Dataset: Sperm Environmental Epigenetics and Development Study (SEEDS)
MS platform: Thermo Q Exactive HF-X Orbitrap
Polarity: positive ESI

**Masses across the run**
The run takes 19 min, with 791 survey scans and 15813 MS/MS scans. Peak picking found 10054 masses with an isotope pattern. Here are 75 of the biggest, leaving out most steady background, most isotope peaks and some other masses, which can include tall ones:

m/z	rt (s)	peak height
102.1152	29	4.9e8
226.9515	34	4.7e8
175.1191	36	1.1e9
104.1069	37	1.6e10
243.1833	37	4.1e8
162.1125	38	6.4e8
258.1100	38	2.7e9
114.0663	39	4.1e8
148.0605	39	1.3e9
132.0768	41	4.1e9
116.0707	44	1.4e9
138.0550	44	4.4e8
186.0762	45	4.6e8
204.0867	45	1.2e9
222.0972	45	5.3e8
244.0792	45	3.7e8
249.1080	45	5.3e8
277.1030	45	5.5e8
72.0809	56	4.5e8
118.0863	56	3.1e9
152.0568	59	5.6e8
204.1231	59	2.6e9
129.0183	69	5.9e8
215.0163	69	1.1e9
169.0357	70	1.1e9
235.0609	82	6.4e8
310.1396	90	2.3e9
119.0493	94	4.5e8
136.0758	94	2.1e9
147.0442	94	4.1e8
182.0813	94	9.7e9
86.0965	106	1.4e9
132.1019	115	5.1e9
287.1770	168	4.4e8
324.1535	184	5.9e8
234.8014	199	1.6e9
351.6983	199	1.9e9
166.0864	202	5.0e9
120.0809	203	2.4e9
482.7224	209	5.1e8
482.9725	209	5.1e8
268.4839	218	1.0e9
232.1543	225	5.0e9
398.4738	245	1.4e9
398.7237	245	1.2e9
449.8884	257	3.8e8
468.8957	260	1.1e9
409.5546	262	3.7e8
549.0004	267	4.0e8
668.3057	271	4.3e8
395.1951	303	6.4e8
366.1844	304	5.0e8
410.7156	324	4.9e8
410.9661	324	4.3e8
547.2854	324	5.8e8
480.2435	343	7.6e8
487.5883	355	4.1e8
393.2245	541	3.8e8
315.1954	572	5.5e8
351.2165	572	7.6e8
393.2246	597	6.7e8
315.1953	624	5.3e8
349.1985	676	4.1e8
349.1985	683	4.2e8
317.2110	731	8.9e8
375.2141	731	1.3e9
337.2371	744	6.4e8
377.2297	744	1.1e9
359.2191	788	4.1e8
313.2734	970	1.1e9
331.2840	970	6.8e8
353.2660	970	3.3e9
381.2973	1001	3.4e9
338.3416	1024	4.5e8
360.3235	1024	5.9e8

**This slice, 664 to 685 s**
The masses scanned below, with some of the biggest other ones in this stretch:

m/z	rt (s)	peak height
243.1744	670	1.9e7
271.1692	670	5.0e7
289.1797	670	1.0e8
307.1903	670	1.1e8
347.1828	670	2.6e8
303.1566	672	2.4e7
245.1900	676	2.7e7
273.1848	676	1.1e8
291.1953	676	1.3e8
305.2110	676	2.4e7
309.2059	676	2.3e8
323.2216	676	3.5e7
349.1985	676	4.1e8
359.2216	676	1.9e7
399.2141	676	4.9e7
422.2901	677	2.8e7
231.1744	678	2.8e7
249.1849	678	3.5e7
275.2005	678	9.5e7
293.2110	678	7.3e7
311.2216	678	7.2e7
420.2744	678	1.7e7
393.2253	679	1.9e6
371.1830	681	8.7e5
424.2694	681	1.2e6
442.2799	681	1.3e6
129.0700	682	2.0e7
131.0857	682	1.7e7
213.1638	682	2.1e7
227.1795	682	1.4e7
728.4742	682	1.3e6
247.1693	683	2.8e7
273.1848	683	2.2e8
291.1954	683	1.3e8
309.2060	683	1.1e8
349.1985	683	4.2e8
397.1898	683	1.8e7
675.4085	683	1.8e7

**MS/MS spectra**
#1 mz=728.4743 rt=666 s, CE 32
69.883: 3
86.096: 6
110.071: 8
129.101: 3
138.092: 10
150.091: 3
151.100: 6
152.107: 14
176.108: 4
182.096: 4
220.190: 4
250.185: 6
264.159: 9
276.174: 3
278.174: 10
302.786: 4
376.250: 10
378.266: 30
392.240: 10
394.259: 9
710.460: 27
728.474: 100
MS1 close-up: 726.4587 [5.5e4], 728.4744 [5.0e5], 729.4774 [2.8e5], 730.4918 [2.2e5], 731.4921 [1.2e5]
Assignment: Best ion formula, uncertain: C42H66NO9+.

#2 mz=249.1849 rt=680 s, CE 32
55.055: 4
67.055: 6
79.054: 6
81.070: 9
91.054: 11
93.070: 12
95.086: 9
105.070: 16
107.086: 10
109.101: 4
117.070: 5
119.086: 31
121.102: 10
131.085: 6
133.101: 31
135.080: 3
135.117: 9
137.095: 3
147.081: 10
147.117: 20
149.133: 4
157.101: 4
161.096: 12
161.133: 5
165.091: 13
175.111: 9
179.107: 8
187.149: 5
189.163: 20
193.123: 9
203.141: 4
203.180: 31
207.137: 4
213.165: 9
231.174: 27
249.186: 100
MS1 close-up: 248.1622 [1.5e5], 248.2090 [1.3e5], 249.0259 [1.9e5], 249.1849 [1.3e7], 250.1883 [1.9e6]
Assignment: Composition C16H25O2+; not identified further. (p = 1.00).
Peak formulas, by exact mass:
55.055 C4H7+
67.055 C5H7+
79.054 C6H7+
81.070 C6H9+
91.054 C7H7+
93.070 C7H9+
95.086 C7H11+
105.070 C8H9+
107.086 C8H11+
109.101 C8H13+
117.070 C9H9+
119.086 C9H11+
121.102 C9H13+
131.085 C10H11+
133.101 C10H13+
135.080 C9H11O+
135.117 C10H15+
147.081 C10H11O+
147.117 C11H15+
149.133 C11H17+
161.096 C11H13O+ (loss of C5H12O)
161.133 C12H17+ (loss of C4H8O2)
165.091 C10H13O2+ (loss of C6H12)
175.111 C12H15O+ (loss of C4H10O)
179.107 C11H15O2+ (loss of C5H10)
187.149 C14H19+ (loss of C2H6O2)
193.123 C12H17O2+ (loss of C4H8)
203.180 C15H23+ (loss of CH2O2)
207.137 C13H19O2+ (loss of C3H6)
213.165 C16H21+ (loss of 2 H2O)
231.174 C16H23O+ (loss of H2O)
249.186 precursor

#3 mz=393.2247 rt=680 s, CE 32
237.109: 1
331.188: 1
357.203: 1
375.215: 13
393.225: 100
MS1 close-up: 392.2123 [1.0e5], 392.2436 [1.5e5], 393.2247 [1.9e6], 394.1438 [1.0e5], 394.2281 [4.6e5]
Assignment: Likely formula C20H34O6 ([M+Na]+, ion C20H34NaO6+). (p = 0.71).
Candidates for C20H34O6 [M+Na]+, with the chance of each:
6-keto-PGF1a, CCCCCC(O)C=CC1C(O)CC(O)C1CC(=O)CCCCC(=O)O (33%)
CC1(O)CC23CC1CCC2C(C)(O)C1CC(O)C(C)(C)C1(O)C(O)C3O (8%)
grayanotoxin III, CC1(O)CC23CC(O)C4(O)C(CC(O)C4(C)C)C(C)(O)C2CCC1C3O (6%)
something else (53%)
Peak formulas, by exact mass:
237.109 C11H18NaO4+
331.188 C18H28NaO4+ (loss of C2H6O2)
375.215 C20H32NaO5+ (loss of H2O)
393.225 precursor

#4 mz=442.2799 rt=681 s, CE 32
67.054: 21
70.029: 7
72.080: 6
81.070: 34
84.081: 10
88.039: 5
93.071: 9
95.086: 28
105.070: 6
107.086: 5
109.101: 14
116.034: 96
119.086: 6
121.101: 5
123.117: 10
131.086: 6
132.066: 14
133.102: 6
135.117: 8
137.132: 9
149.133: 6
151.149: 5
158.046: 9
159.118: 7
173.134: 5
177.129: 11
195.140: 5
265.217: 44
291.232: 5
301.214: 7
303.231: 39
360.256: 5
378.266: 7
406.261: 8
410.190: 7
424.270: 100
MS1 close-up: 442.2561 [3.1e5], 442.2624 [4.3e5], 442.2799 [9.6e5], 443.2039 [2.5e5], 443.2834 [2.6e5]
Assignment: Composition C23H40NO7+; not identified further. (p = 0.90).
Peak formulas, by exact mass:
67.054 C5H7+
70.029 C3H4NO+
72.080 C4H10N+
81.070 C6H9+
84.081 C5H10N+
88.039 C3H6NO2+
93.071 C7H9+
95.086 C7H11+
105.070 C8H9+
107.086 C8H11+
109.101 C8H13+
116.034 C4H6NO3+
119.086 C9H11+
121.101 C9H13+
123.117 C9H15+
131.086 C10H11+
132.066 C5H10NO3+
135.117 C10H15+
137.132 C10H17+
149.133 C11H17+
151.149 C11H19+
159.118 C12H15+
265.217 C17H29O2+
291.232 C19H31O2+
424.270 C23H38NO6+ (loss of H2O)

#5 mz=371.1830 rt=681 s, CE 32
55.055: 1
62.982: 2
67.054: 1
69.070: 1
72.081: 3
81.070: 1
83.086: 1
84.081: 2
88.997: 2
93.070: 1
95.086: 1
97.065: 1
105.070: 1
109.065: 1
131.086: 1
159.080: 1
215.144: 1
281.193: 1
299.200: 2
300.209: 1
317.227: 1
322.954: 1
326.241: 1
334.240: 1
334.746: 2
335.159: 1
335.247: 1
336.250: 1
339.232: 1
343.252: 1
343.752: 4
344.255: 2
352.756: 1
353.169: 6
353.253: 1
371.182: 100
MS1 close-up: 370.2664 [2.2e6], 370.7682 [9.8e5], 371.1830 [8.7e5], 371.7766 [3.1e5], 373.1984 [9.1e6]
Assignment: By mass alone: 131.086 C10H11+, 109.065 C7H9O+, 105.070 C8H9+, 97.065 C6H9O+, 95.086 C7H11+, 93.070 C7H9+, 84.081 C5H10N+, 83.086 C6H11+, 81.070 C6H9+, 72.081 C4H10N+, 69.070 C5H9+, 67.054 C5H7+, 55.055 C4H7+. Often a marker: 84.081 (lysine or pipecolate immonium); isomers are possible. The spectrum may be mixed.

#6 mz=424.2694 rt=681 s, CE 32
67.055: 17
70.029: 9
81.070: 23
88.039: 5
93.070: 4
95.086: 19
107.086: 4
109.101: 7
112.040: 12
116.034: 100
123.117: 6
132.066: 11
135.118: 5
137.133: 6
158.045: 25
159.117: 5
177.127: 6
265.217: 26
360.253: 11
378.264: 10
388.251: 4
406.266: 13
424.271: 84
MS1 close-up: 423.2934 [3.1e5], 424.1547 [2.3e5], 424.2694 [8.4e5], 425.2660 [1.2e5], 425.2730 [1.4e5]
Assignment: Composition C23H38NO6+; not identified further. (p = 0.93).
Peak formulas, by exact mass:
67.055 C5H7+
70.029 C3H4NO+
81.070 C6H9+
88.039 C3H6NO2+
93.070 C7H9+
95.086 C7H11+
107.086 C8H11+
109.101 C8H13+
112.040 C5H6NO2+
116.034 C4H6NO3+
123.117 C9H15+
132.066 C5H10NO3+
135.118 C10H15+
137.133 C10H17+
158.045 C6H8NO4+
159.117 C12H15+
177.127 C12H17O+
265.217 C17H29O2+
360.253 C22H34NO3+ (loss of CH2O2 + H2O)
378.264 C22H36NO4+ (loss of CH2O2)
424.271 precursor

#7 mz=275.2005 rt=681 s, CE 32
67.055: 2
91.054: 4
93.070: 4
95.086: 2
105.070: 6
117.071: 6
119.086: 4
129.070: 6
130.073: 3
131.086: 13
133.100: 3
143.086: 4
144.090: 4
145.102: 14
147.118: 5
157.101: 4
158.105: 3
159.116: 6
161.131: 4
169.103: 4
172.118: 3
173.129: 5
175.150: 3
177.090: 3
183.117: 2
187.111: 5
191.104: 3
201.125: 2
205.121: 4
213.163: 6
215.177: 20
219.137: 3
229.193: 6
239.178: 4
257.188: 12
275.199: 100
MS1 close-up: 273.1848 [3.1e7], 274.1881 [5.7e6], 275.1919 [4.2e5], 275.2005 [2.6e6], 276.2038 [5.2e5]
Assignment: By mass alone: 143.086 C11H11+, 131.086 C10H11+, 129.070 C10H9+, 119.086 C9H11+, 117.071 C9H9+, 105.070 C8H9+, 95.086 C7H11+, 93.070 C7H9+, 91.054 C7H7+, 67.055 C5H7+. Often a marker: 91.054 (benzyl or tropylium); isomers are possible.

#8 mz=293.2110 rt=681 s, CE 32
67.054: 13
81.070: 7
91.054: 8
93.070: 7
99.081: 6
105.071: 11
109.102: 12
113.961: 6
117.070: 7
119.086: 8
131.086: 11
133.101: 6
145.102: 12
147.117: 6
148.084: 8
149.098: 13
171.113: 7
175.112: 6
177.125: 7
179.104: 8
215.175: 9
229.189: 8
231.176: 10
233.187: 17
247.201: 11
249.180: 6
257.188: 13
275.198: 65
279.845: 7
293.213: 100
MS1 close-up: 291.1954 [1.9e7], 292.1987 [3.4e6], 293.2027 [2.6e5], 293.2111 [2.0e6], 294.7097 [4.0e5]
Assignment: Composition C18H29O3+; not identified further.

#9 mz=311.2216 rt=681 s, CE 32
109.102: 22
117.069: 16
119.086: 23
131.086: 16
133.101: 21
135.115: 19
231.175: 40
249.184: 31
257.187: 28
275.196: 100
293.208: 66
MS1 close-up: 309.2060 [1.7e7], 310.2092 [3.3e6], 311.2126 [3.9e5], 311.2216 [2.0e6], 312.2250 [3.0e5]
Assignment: Composition C18H31O4+; not identified further.

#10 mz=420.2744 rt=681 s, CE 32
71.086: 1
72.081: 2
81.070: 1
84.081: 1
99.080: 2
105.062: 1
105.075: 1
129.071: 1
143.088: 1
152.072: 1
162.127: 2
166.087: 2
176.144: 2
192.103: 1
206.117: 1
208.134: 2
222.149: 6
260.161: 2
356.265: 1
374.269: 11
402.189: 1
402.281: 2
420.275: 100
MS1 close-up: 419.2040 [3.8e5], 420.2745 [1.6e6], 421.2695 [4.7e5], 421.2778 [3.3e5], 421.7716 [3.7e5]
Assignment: Likely formula C24H37NO5 ([M+H]+, ion C24H38NO5+). (p = 0.78).
Peak formulas, by exact mass:
71.086 C5H11+
72.081 C4H10N+
81.070 C6H9+
84.081 C5H10N+
99.080 C6H11O+
152.072 C8H10NO2+
166.087 C9H12NO2+
176.144 C12H18N+
192.103 C11H14NO2+
206.117 C12H16NO2+
208.134 C12H18NO2+
222.149 C13H20NO2+
374.269 C23H36NO3+ (loss of CH2O2)
420.275 precursor

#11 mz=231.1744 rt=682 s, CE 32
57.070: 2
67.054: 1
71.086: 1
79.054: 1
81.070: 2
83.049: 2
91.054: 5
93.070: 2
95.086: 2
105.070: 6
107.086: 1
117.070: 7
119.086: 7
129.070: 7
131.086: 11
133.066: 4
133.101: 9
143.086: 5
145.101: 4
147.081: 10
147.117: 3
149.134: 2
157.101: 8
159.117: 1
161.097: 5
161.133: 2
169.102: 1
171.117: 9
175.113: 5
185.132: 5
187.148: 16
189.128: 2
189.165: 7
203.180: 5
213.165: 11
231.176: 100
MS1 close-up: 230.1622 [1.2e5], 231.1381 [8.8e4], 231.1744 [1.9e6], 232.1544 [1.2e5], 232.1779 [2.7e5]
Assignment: Comes out with scan 2, whose fragments include this mass, so it may be a piece formed before the scan. Going by this scan only: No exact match. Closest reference: 5-hydroxyculmorin, CC1(C)C(O)CCC2(C)C3C(O)CC2(C)C(O)C31 ([M+H-2H2O]+ 219.1743), shifted by +12.0000 (+C). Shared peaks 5, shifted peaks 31. That gives C16H23O+. The formula is firmer than the structure.
Peak formulas, by exact mass:
67.054 C5H7+
79.054 C6H7+
81.070 C6H9+
83.049 C5H7O+
91.054 C7H7+
93.070 C7H9+
95.086 C7H11+
105.070 C8H9+
107.086 C8H11+
117.070 C9H9+
119.086 C9H11+
129.070 C10H9+
131.086 C10H11+
133.066 C9H9O+ (loss of C7H14)
133.101 C10H13+ (loss of C6H10O)
143.086 C11H11+ (loss of C5H12O)
145.101 C11H13+ (loss of C5H10O)
147.081 C10H11O+ (loss of C6H12)
147.117 C11H15+ (loss of C5H8O)
157.101 C12H13+ (loss of C4H10O)
159.117 C12H15+ (loss of C4H8O)
161.097 C11H13O+ (loss of C5H10)
161.133 C12H17+ (loss of C4H6O)
171.117 C13H15+ (loss of C3H8O)
175.113 C12H15O+ (loss of C4H8)
185.132 C14H17+ (loss of C2H6O)
187.148 C14H19+ (loss of C2H4O)
189.128 C13H17O+ (loss of C3H6)
189.165 C14H21+ (loss of C2H2O)
203.180 C15H23+ (loss of CO)
213.165 C16H21+ (loss of H2O)
231.176 precursor

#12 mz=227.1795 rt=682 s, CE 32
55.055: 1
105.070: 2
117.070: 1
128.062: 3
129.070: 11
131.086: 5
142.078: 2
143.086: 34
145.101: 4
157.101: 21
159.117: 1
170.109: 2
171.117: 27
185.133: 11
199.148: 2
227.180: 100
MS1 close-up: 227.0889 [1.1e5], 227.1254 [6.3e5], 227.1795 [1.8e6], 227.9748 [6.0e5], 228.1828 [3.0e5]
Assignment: Composition C17H23+; not identified further. (p = 1.00).
Peak formulas, by exact mass:
55.055 C4H7+
105.070 C8H9+
117.070 C9H9+
129.070 C10H9+ (loss of C7H14)
131.086 C10H11+ (loss of C7H12)
143.086 C11H11+ (loss of C6H12)
145.101 C11H13+ (loss of C6H10)
157.101 C12H13+ (loss of C5H10)
159.117 C12H15+ (loss of C5H8)
171.117 C13H15+ (loss of C4H8)
185.133 C14H17+ (loss of C3H6)
199.148 C15H19+ (loss of C2H4)
227.180 precursor

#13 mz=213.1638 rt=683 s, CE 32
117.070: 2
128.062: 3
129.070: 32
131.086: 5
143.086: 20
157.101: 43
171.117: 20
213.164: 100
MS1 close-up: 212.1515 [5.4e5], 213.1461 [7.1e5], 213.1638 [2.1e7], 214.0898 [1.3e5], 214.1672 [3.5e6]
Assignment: Composition C16H21+; not identified further. A better scan would help confirm this. (p = 0.98).
Peak formulas, by exact mass:
117.070 C9H9+ (loss of C7H12)
129.070 C10H9+ (loss of C6H12)
131.086 C10H11+ (loss of C6H10)
143.086 C11H11+ (loss of C5H10)
157.101 C12H13+ (loss of C4H8)
171.117 C13H15+ (loss of C3H6)
213.164 precursor

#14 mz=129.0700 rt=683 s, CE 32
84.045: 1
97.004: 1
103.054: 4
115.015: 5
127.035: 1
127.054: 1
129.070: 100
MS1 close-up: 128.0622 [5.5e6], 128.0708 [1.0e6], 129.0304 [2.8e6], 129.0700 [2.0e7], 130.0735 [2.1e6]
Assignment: Comes out with scan 13, which has this ion among its fragments, so it may be a piece broken off in the ion source. Going by this scan only: Composition C10H9+; not identified further. Possibly formed in the source.

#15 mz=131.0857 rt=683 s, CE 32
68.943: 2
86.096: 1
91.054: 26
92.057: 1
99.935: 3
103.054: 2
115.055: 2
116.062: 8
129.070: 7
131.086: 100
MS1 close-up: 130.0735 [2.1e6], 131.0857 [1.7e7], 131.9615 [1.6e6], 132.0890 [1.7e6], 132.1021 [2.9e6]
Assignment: Comes out with scan 13, whose fragments include this mass, so it may be a piece broken off in the ion source. Without that clue: Composition C10H11+; not identified further. (p = 1.00). Likely class: Benzene and substituted derivatives.
Peak formulas, by exact mass:
91.054 C7H7+ (loss of C3H4)
103.054 C8H7+ (loss of C2H4)
115.055 C9H7+ (loss of CH4)
116.062 C9H8+•
131.086 precursor

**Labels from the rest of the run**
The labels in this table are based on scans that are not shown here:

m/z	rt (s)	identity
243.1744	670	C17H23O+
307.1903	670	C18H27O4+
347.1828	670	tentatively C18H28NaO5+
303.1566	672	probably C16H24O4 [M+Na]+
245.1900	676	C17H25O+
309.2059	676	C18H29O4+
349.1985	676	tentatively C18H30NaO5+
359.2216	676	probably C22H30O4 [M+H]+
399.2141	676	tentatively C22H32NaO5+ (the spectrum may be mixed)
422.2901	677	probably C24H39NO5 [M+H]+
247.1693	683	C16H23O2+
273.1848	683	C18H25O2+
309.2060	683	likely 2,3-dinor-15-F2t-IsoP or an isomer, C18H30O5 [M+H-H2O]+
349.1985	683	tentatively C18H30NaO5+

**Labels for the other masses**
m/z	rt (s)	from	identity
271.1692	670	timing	probably [M+H-2H2O]+ of the molecule that gives 307.1903 (C18H26O4)
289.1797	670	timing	probably [M+H-H2O]+ of the molecule that gives 307.1903 (C18H26O4)
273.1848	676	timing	probably [M+H-2H2O]+ of the molecule that gives 309.2059 (C18H28O4)
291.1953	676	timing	probably [M+H-H2O]+ of the molecule that gives 309.2059 (C18H28O4)
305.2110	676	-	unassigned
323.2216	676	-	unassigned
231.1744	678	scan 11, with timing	C16H23O+, probably an in-source fragment of the molecule that gives 311.2216 (C18H30O4)
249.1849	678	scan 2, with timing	C16H25O2+, probably an in-source fragment of the molecule that gives 311.2216 (C18H30O4)
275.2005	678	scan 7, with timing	probably [M+H-2H2O]+ of the molecule that gives 311.2216 (C18H30O4)
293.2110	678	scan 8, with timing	probably [M+H-H2O]+ of the molecule that gives 311.2216 (C18H30O4)
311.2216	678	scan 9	probably C18H31O4+, which with 293.2110, 275.2005, 231.1744 and 249.1849 fits [M+H]+ of C18H30O4
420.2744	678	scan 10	probably C24H37NO5 [M+H]+
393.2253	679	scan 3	probably C20H34O6 [M+Na]+
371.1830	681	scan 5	unassigned
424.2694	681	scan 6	C23H38NO6+
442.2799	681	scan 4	C23H40NO7+
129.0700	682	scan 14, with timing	C10H9+, probably an in-source fragment of the molecule that gives 213.1638 (C16H21+)
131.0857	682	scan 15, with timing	C10H11+, probably an in-source fragment of the molecule that gives 213.1638 (C16H21+)
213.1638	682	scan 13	probably C16H21+
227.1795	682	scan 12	C17H23+
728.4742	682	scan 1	tentatively C42H66NO9+
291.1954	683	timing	probably [M+H-2H2O]+ of the molecule that gives 309.2060 (likely 2,3-dinor-15-F2t-IsoP or an isomer)
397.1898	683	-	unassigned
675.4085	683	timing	probably [2M+Na]+ of the molecule that gives 309.2060 (likely 2,3-dinor-15-F2t-IsoP or an isomer)

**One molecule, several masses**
- At 670 s, 3 masses probably come from one molecule, C18H26O4: 307.1903 [M+H]+, 289.1797 [M+H-H2O]+ and 271.1692 [M+H-2H2O]+.
- At 676 s, 3 masses probably come from one molecule, C18H28O4: 309.2059 [M+H]+, 291.1953 [M+H-H2O]+ and 273.1848 [M+H-2H2O]+.
- At 678 s, 5 masses probably come from one molecule, C18H30O4: 311.2216 [M+H]+, 293.2110 [M+H-H2O]+, 275.2005 [M+H-2H2O]+, 231.1744 fragment and 249.1849 fragment.
- At 683 s, 3 masses probably come from one molecule, likely 2,3-dinor-15-F2t-IsoP or an isomer (C18H30O5): 309.2060 [M+H-H2O]+, 291.1954 [M+H-2H2O]+ and 675.4085 [2M+Na]+.